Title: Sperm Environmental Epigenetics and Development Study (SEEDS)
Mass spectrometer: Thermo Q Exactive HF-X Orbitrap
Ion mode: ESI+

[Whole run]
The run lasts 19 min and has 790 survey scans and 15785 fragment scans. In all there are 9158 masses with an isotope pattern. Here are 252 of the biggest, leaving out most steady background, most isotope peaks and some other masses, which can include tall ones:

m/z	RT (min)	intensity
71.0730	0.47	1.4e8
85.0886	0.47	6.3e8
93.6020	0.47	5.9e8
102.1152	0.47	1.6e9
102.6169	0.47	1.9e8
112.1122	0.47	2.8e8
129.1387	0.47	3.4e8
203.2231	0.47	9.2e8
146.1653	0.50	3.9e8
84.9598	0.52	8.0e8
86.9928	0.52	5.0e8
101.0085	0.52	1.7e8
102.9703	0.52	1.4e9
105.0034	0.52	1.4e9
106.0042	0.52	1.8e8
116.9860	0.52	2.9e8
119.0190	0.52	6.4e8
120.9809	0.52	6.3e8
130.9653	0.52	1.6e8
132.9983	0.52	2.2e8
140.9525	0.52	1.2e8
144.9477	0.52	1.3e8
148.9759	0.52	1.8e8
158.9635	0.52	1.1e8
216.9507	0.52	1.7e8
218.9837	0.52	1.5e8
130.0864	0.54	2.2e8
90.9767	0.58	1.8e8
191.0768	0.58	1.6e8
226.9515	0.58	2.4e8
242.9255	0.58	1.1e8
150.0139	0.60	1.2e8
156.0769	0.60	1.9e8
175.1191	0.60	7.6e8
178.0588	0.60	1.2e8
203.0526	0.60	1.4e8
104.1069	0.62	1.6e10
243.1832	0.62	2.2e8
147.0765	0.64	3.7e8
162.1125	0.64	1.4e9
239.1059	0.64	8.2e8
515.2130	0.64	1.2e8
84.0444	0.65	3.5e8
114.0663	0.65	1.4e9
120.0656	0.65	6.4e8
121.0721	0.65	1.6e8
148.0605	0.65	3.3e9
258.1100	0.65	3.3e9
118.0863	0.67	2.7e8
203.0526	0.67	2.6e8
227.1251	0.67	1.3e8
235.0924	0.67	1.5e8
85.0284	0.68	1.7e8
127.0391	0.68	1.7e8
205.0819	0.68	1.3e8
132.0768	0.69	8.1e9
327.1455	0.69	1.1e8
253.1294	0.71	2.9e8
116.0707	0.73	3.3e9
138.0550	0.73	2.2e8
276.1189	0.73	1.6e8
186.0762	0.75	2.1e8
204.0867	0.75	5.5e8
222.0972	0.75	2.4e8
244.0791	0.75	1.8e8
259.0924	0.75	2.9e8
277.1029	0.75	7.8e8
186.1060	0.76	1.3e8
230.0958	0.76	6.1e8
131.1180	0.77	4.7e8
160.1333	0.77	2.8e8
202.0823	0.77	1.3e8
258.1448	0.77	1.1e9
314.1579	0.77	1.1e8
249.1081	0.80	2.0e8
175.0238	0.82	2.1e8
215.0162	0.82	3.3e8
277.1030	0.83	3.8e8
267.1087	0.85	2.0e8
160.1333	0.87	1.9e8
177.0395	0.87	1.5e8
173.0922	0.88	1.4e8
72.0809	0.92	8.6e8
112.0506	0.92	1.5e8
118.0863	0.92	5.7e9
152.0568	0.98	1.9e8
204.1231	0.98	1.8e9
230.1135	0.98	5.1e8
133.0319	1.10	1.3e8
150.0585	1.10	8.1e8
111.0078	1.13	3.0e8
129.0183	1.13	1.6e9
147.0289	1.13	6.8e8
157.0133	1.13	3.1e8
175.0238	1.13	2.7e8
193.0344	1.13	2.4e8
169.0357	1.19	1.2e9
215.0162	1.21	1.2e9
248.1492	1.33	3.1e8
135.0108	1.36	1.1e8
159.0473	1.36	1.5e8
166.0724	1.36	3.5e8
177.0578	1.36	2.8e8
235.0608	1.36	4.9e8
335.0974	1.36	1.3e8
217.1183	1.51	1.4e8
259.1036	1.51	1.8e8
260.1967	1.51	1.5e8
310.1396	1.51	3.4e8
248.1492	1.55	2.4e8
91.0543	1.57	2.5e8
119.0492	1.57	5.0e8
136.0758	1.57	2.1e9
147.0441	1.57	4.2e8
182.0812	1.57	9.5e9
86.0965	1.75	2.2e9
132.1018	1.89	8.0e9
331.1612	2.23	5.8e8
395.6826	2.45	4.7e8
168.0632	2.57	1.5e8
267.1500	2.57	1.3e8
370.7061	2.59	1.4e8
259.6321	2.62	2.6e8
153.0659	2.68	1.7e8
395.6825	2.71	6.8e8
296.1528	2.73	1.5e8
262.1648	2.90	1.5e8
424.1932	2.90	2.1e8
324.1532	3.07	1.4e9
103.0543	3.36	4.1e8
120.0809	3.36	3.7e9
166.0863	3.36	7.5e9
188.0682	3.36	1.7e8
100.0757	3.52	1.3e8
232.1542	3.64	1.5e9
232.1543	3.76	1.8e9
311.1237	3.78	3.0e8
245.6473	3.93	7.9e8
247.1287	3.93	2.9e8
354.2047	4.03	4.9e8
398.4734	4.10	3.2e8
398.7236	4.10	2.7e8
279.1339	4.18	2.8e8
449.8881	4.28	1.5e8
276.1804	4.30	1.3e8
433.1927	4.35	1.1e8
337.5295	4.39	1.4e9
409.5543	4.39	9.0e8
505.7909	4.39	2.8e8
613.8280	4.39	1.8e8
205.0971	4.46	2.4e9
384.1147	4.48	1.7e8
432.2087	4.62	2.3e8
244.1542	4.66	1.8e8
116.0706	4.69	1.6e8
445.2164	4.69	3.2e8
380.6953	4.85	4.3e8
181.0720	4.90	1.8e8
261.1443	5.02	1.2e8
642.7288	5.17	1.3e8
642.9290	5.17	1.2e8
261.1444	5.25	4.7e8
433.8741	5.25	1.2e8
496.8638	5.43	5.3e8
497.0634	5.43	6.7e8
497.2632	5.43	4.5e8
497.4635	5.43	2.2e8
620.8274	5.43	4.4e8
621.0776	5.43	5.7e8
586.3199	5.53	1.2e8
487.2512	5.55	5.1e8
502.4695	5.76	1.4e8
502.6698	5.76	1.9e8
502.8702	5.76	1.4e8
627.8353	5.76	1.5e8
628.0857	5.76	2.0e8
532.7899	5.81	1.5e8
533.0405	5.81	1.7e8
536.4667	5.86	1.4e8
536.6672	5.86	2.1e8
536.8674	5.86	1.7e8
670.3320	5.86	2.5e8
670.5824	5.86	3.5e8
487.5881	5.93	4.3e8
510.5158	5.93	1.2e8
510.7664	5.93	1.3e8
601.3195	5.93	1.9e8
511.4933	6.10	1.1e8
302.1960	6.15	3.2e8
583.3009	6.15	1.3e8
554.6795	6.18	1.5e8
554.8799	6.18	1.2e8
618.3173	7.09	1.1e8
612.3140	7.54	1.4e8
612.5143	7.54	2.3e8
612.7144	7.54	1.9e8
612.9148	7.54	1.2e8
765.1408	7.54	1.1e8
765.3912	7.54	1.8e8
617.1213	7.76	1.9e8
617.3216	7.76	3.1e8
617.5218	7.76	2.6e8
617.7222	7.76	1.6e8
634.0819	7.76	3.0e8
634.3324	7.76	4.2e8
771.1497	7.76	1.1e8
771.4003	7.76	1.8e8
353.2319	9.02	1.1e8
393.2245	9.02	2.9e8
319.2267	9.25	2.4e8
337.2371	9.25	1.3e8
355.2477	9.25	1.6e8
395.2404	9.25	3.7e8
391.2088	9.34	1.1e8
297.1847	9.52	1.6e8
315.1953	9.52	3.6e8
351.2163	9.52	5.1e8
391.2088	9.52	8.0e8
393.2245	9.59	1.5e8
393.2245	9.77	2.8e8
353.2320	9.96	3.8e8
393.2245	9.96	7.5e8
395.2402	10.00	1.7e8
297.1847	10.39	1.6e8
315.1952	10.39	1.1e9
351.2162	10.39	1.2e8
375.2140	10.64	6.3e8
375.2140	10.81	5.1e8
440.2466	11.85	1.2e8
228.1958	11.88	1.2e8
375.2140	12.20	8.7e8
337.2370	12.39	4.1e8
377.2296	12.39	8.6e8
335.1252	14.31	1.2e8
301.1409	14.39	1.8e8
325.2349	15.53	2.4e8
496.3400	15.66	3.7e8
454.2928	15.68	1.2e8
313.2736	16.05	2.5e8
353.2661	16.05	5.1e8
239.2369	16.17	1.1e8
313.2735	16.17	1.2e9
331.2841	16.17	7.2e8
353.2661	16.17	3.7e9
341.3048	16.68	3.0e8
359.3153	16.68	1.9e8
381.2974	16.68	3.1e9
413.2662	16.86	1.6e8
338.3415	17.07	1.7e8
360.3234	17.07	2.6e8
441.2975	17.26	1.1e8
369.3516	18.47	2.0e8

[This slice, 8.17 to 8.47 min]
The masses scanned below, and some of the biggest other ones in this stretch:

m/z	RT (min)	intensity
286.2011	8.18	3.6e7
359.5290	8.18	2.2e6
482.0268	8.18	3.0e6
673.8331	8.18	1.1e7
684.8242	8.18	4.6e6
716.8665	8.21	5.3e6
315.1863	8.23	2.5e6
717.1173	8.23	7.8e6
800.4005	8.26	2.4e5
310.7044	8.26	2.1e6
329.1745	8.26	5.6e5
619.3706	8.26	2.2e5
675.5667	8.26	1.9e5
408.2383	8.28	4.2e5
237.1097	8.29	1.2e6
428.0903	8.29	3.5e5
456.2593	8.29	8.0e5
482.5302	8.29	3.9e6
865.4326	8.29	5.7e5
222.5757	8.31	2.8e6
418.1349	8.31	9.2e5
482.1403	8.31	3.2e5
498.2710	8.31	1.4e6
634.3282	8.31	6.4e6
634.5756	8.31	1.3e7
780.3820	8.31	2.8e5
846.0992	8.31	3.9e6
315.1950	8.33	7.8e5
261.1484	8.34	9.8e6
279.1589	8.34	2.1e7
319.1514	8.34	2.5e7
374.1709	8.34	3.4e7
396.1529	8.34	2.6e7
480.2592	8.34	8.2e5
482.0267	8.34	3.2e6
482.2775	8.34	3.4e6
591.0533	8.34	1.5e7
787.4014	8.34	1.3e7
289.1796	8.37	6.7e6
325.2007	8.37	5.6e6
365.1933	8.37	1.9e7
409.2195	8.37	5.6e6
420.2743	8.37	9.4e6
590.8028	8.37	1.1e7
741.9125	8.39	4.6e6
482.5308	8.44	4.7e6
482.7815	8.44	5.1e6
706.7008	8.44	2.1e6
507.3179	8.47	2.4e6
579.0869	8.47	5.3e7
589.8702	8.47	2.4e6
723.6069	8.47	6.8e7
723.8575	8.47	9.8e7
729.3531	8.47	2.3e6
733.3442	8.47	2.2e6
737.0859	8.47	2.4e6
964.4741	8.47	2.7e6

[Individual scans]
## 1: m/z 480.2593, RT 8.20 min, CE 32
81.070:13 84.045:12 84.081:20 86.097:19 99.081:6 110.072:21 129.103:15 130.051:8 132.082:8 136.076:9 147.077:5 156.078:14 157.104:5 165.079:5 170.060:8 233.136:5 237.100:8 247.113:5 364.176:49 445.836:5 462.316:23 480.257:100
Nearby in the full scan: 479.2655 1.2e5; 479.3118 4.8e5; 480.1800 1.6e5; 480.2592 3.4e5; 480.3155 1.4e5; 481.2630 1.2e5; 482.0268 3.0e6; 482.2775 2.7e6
Best ion formula, uncertain: C25H38NO8+. This scan alone may not settle the call. (p = 0.75) The spectrum may be mixed.
Peaks: 480.257 = precursor; 364.176 = C19H26NO6+ (loss of C6H12O2); 247.113 = C18H15O+; 237.100 = C12H15NO4+•; 170.060 = C11H8NO+; 165.079 = C9H11NO2+•; 136.076 = C8H10NO+; 132.082 = C9H10N+; 130.051 = C5H8NO3+; 99.081 = C6H11O+; 86.097 = C5H12N+; 84.081 = C5H10N+; 84.045 = C4H6NO+; 81.070 = C6H9+

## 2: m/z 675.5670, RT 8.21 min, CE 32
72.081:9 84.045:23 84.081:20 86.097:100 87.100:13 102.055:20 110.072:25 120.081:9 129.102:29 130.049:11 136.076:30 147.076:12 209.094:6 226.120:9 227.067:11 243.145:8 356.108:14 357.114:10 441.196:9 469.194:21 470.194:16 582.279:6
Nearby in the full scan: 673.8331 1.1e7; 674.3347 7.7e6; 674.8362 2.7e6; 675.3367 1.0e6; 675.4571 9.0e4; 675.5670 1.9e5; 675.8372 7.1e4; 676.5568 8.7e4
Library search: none. No formula scored well. Fragments with one fitting formula: 147.076 C5H11N2O3+, 136.076 C8H10NO+, 129.102 C6H13N2O+, 120.081 C8H10N+, 102.055 C4H8NO2+, 86.097 C5H12N+, 84.081 C5H10N+, 84.045 C4H6NO+, 72.081 C4H10N+. The spectrum may be mixed.

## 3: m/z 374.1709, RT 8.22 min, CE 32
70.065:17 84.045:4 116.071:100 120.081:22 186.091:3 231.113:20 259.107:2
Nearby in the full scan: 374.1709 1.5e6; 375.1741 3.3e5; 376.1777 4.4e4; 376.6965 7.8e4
[M+H]+ of C19H23N3O5; a weak lead is O=C1CCC(C(=O)NC(Cc2ccccc2)C(=O)N2CCCC2C(=O)O)N1 or something close to it. (p = 0.62).
Peaks: 231.113 = C13H15N2O2+ (loss of C6H9NO3); 120.081 = C8H10N+; 116.071 = C5H10NO2+; 70.065 = C4H8N+

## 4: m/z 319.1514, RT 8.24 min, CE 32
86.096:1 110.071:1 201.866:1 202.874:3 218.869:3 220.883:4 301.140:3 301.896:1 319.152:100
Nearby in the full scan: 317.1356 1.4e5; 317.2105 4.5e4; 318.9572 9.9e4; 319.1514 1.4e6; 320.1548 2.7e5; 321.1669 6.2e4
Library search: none. No formula scored well. Mass differences fit H2O to 301.140. Fragments with one fitting formula: 110.071 C5H8N3+, 86.096 C5H12N+.

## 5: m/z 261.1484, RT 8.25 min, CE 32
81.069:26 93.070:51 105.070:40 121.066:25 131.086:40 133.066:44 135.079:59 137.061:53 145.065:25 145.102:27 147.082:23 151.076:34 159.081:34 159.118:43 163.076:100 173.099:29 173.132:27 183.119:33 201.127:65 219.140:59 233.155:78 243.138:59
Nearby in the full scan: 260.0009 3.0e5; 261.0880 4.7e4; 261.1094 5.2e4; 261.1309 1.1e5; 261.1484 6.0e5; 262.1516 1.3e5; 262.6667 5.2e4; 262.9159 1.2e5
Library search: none. No formula scored well. Mass differences fit H2O to 243.138, C2H4O2 to 201.127. Fragments with one fitting formula: 173.132 C13H17+, 151.076 C9H11O2+, 145.102 C11H13+, 105.070 C8H9+, 93.070 C7H9+, 81.069 C6H9+.

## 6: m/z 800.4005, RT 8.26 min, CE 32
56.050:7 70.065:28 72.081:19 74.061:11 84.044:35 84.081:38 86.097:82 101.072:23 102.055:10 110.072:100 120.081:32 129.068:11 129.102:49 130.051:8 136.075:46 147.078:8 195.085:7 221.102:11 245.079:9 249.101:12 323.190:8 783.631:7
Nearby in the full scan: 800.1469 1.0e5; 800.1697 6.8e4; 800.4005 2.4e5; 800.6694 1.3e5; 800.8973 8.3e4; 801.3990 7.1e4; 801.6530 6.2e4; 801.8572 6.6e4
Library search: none. No formula scored well. Fragments with one fitting formula: 136.075 C8H10NO+, 129.102 C6H13N2O+, 120.081 C8H10N+, 110.072 C5H8N3+, 102.055 C4H8NO2+, 101.072 C4H9N2O+, 86.097 C5H12N+, 84.081 C5H10N+, 84.044 C4H6NO+, 74.061 C3H8NO+, 72.081 C4H10N+, 70.065 C4H8N+, 56.050 C3H6N+. The spectrum may be mixed.

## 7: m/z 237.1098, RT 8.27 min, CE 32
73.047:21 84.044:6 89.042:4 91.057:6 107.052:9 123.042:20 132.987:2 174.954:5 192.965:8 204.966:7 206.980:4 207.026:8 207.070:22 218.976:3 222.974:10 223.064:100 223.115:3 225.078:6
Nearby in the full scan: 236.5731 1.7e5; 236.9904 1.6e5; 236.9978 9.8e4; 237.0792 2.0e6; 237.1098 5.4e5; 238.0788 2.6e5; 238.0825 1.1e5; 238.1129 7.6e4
Reads as siloxane background ion. (p = 0.95) The spectrum may be mixed.

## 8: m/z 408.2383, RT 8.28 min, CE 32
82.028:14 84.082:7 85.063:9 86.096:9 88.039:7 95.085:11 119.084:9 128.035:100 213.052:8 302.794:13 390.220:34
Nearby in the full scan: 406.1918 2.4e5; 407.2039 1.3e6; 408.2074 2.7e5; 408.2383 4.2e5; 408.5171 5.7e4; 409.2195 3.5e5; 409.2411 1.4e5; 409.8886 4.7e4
Best ion formula, uncertain: C22H34NO6+. (p = 0.71).
Peaks: 128.035 = C5H6NO3+; 95.085 = C7H11+; 88.039 = C3H6NO2+; 86.096 = C5H12N+; 84.082 = C5H10N+; 82.028 = C4H4NO+

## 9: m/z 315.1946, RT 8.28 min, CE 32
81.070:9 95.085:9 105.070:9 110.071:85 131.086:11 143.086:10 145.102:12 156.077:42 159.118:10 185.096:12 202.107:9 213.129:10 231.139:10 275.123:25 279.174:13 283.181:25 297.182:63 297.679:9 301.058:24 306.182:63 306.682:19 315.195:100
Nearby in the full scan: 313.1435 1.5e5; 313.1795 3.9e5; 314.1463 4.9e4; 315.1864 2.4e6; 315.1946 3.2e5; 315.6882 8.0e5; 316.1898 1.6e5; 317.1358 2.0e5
Ion formula C20H27O3+; adduct and structure open. This scan alone may not settle the call. The spectrum may be mixed.

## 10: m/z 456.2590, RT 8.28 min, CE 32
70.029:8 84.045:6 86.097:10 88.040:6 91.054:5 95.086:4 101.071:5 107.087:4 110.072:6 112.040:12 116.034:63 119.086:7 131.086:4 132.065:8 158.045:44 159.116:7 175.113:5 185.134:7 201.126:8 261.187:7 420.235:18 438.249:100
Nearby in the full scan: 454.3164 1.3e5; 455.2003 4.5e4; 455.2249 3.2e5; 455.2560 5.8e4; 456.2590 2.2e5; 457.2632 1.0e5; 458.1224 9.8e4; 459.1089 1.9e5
Ion formula C23H38NO8+; adduct and structure open. (p = 0.93).
Peaks: 438.249 = C23H36NO7+ (loss of H2O); 159.116 = C12H15+; 158.045 = C6H8NO4+; 132.065 = C5H10NO3+; 131.086 = C10H11+; 119.086 = C9H11+; 116.034 = C4H6NO3+; 112.040 = C5H6NO2+; 95.086 = C7H11+; 91.054 = C7H7+; 88.040 = C3H6NO2+; 86.097 = C5H12N+; 84.045 = C4H6NO+; 70.029 = C3H4NO+

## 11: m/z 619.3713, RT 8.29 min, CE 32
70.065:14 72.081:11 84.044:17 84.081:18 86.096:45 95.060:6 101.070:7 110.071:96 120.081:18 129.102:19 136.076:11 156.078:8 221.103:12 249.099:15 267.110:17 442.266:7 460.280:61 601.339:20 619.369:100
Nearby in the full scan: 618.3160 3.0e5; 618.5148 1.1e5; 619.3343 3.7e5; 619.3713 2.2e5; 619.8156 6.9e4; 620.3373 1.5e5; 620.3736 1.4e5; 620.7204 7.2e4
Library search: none. No formula scored well. Fragments with one fitting formula: 136.076 C8H10NO+, 129.102 C6H13N2O+, 120.081 C8H10N+, 110.071 C5H8N3+, 95.060 C5H7N2+, 86.096 C5H12N+, 84.081 C5H10N+, 84.044 C4H6NO+, 72.081 C4H10N+, 70.065 C4H8N+. The spectrum may be mixed.

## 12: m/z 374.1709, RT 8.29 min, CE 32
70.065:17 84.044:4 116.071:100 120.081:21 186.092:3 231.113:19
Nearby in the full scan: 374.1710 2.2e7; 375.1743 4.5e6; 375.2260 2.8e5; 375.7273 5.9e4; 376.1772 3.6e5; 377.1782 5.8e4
[M+H]+ of C19H23N3O5; a weak lead is O=C1CCC(C(=O)NC(Cc2ccccc2)C(=O)N2CCCC2C(=O)O)N1 or something close to it. (p = 0.62).
Peaks: 231.113 = C13H15N2O2+ (loss of C6H9NO3); 120.081 = C8H10N+; 116.071 = C5H10NO2+; 84.044 = C4H6NO+; 70.065 = C4H8N+

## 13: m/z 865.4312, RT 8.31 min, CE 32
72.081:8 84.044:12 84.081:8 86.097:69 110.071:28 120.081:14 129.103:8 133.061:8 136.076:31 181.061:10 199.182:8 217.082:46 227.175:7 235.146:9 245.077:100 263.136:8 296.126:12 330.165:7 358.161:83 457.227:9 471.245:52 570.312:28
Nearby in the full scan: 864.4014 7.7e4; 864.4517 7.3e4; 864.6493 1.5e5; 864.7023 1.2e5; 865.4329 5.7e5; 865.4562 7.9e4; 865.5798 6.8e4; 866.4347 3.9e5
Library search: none. No formula scored well. Fragments with one fitting formula: 136.076 C8H10NO+, 129.103 C6H13N2O+, 120.081 C8H10N+, 110.071 C5H8N3+, 86.097 C5H12N+, 84.081 C5H10N+, 84.044 C4H6NO+, 72.081 C4H10N+.

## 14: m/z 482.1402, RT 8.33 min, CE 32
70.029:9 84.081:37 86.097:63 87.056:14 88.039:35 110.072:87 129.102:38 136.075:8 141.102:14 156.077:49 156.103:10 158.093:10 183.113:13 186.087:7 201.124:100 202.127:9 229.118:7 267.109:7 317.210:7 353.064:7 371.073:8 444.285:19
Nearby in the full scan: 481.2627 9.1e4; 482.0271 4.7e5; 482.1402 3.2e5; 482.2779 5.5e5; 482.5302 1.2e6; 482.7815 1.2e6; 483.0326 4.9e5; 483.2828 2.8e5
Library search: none. Ranked ion formulas (unconfirmed): C20H24N3O11+ 0.66. If right, neutral C20H23N3O11, [M+H]+. Assuming C20H24N3O11+: fragments: 371.073 C14H15N2O10+, 229.118 C10H17N2O4+, 201.124 C9H17N2O3+, 186.087 C7H12N3O3+, 183.113 C9H15N2O2+, 158.093 C6H12N3O2+, 156.077 C6H10N3O2+, 141.102 C7H13N2O+, 136.075 C8H10NO+, 129.102 C6H13N2O+, 110.072 C5H8N3+, 88.039 C3H6NO2+, 87.056 C3H7N2O+, 86.097 C5H12N+, 84.081 C5H10N+, 70.029 C3H4NO+. The spectrum may be mixed.

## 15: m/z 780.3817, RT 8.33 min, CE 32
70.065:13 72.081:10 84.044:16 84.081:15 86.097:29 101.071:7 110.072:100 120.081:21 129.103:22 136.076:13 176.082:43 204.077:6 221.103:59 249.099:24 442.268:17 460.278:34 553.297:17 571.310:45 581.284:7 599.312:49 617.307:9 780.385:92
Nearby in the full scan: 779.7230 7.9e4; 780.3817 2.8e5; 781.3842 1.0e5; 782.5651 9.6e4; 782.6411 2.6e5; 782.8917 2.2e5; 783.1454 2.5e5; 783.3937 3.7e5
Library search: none. No formula scored well. Fragments with one fitting formula: 136.076 C8H10NO+, 129.103 C6H13N2O+, 120.081 C8H10N+, 110.072 C5H8N3+, 101.071 C4H9N2O+, 86.097 C5H12N+, 84.081 C5H10N+, 84.044 C4H6NO+, 72.081 C4H10N+, 70.065 C4H8N+.

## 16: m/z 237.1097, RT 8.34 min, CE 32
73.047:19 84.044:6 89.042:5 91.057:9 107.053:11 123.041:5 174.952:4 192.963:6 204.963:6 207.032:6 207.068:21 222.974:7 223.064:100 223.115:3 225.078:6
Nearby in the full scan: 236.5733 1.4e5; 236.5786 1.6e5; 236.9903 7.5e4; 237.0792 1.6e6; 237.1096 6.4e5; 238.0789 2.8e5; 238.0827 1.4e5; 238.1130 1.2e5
Reads as siloxane background ion. (p = 0.95) The spectrum may be mixed.

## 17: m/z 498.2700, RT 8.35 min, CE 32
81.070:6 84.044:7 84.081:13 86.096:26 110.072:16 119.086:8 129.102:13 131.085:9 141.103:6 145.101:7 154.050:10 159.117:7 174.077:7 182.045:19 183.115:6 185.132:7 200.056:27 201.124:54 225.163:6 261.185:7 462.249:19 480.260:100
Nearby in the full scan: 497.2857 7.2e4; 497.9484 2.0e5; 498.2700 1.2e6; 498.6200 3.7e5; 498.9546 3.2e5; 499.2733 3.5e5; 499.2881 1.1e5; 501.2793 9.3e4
Ion formula C25H40NO9+; adduct and structure open. (p = 0.93).
Peaks: 480.260 = C25H38NO8+ (loss of H2O); 462.249 = C25H36NO7+ (loss of 2 H2O); 261.185 = C17H25O2+; 200.056 = C8H10NO5+; 185.132 = C14H17+; 182.045 = C8H8NO4+; 159.117 = C12H15+; 154.050 = C7H8NO3+; 145.101 = C11H13+; 131.085 = C10H11+; 119.086 = C9H11+; 86.096 = C5H12N+; 84.081 = C5H10N+; 84.044 = C4H6NO+; 81.070 = C6H9+

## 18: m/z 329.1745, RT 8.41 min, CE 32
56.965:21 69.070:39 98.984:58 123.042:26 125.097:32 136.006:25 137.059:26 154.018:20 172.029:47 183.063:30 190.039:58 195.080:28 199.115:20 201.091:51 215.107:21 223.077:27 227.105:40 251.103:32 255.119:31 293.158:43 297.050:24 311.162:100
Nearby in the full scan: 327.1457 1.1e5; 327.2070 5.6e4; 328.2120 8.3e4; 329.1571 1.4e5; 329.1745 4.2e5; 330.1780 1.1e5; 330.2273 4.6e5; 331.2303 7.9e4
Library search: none. No formula scored well. Fragments with one fitting formula: 125.097 C8H13O+, 69.070 C5H9+.

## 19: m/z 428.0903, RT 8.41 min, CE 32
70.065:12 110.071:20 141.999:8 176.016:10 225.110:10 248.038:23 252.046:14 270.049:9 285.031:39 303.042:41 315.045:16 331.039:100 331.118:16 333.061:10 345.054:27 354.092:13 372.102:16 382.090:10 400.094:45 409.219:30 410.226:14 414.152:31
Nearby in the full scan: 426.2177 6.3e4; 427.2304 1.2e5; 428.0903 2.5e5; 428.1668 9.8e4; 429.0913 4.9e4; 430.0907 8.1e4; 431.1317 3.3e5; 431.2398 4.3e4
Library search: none. No formula scored well. Fragments with one fitting formula: 110.071 C5H8N3+, 70.065 C4H8N+.

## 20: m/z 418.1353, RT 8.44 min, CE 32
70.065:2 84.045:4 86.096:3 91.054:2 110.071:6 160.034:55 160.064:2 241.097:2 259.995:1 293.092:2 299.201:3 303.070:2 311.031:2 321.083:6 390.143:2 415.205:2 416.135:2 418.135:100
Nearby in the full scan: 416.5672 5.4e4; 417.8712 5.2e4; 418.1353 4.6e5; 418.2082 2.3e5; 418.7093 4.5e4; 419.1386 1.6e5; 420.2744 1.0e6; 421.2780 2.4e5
This mass peaks at the same time as that of scan 3, and the two masses fit one molecule, C19H23N3O5, as [M+H]+ there and [M+2Na-H]+ here. Without that clue: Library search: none. No formula scored well. Fragments with one fitting formula: 110.071 C5H8N3+, 84.045 C4H6NO+.

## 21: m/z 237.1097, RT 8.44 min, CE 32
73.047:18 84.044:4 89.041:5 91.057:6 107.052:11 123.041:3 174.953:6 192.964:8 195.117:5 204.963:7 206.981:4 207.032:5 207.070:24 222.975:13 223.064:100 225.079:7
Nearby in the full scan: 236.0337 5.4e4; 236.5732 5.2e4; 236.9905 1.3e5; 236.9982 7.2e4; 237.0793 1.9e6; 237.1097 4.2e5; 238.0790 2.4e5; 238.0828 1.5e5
Reads as siloxane background ion. (p = 0.95) The spectrum may be mixed.

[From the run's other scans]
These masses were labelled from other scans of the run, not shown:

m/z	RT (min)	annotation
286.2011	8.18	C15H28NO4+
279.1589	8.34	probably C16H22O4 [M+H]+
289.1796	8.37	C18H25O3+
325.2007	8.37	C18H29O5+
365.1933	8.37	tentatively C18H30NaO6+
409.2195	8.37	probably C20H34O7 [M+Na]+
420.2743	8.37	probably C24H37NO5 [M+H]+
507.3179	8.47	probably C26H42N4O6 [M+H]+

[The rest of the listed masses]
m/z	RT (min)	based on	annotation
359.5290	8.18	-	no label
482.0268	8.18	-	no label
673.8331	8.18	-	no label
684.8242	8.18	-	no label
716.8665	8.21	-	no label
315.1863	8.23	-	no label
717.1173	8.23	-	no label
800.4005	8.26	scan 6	no label
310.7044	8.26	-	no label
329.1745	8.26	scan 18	no label
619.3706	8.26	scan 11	no label
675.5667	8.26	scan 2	no label
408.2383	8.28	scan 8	tentatively C22H34NO6+
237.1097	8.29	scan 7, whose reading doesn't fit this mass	no label
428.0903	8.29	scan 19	no label
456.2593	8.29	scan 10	C23H38NO8+
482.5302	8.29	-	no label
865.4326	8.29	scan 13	no label
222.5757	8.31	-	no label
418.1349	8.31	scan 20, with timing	probably [M+2Na-H]+ of the molecule that gives 374.1709 (C19H23N3O5)
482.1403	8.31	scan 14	no label
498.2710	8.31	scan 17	C25H40NO9+
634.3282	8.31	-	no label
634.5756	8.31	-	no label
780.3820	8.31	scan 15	no label
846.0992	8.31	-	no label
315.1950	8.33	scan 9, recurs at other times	probably C20H27O3+ (the spectrum may be mixed) (perhaps background, or a peak's tail)
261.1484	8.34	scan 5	no label
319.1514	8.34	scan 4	no label
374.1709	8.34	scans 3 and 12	tentatively O=C1CCC(C(=O)NC(Cc2ccccc2)C(=O)N2CCCC2C(=O)O)N1 or an isomer, C19H23N3O5 [M+H]+
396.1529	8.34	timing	probably [M+Na]+ of the molecule that gives 374.1709 (C19H23N3O5)
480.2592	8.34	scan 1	tentatively C25H38NO8+ (the spectrum may be mixed)
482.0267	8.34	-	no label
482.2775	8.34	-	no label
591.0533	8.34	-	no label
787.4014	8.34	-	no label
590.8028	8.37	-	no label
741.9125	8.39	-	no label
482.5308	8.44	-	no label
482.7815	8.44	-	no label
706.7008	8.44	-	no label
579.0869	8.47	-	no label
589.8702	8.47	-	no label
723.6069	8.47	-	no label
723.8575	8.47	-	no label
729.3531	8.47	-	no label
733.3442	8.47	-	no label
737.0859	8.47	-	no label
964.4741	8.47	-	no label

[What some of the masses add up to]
- At 8.34 min, 3 masses probably come from one molecule, tentatively O=C1CCC(C(=O)NC(Cc2ccccc2)C(=O)N2CCCC2C(=O)O)N1 or an isomer (C19H23N3O5): 374.1709 [M+H]+, 396.1529 [M+Na]+ and 418.1349 [M+2Na-H]+.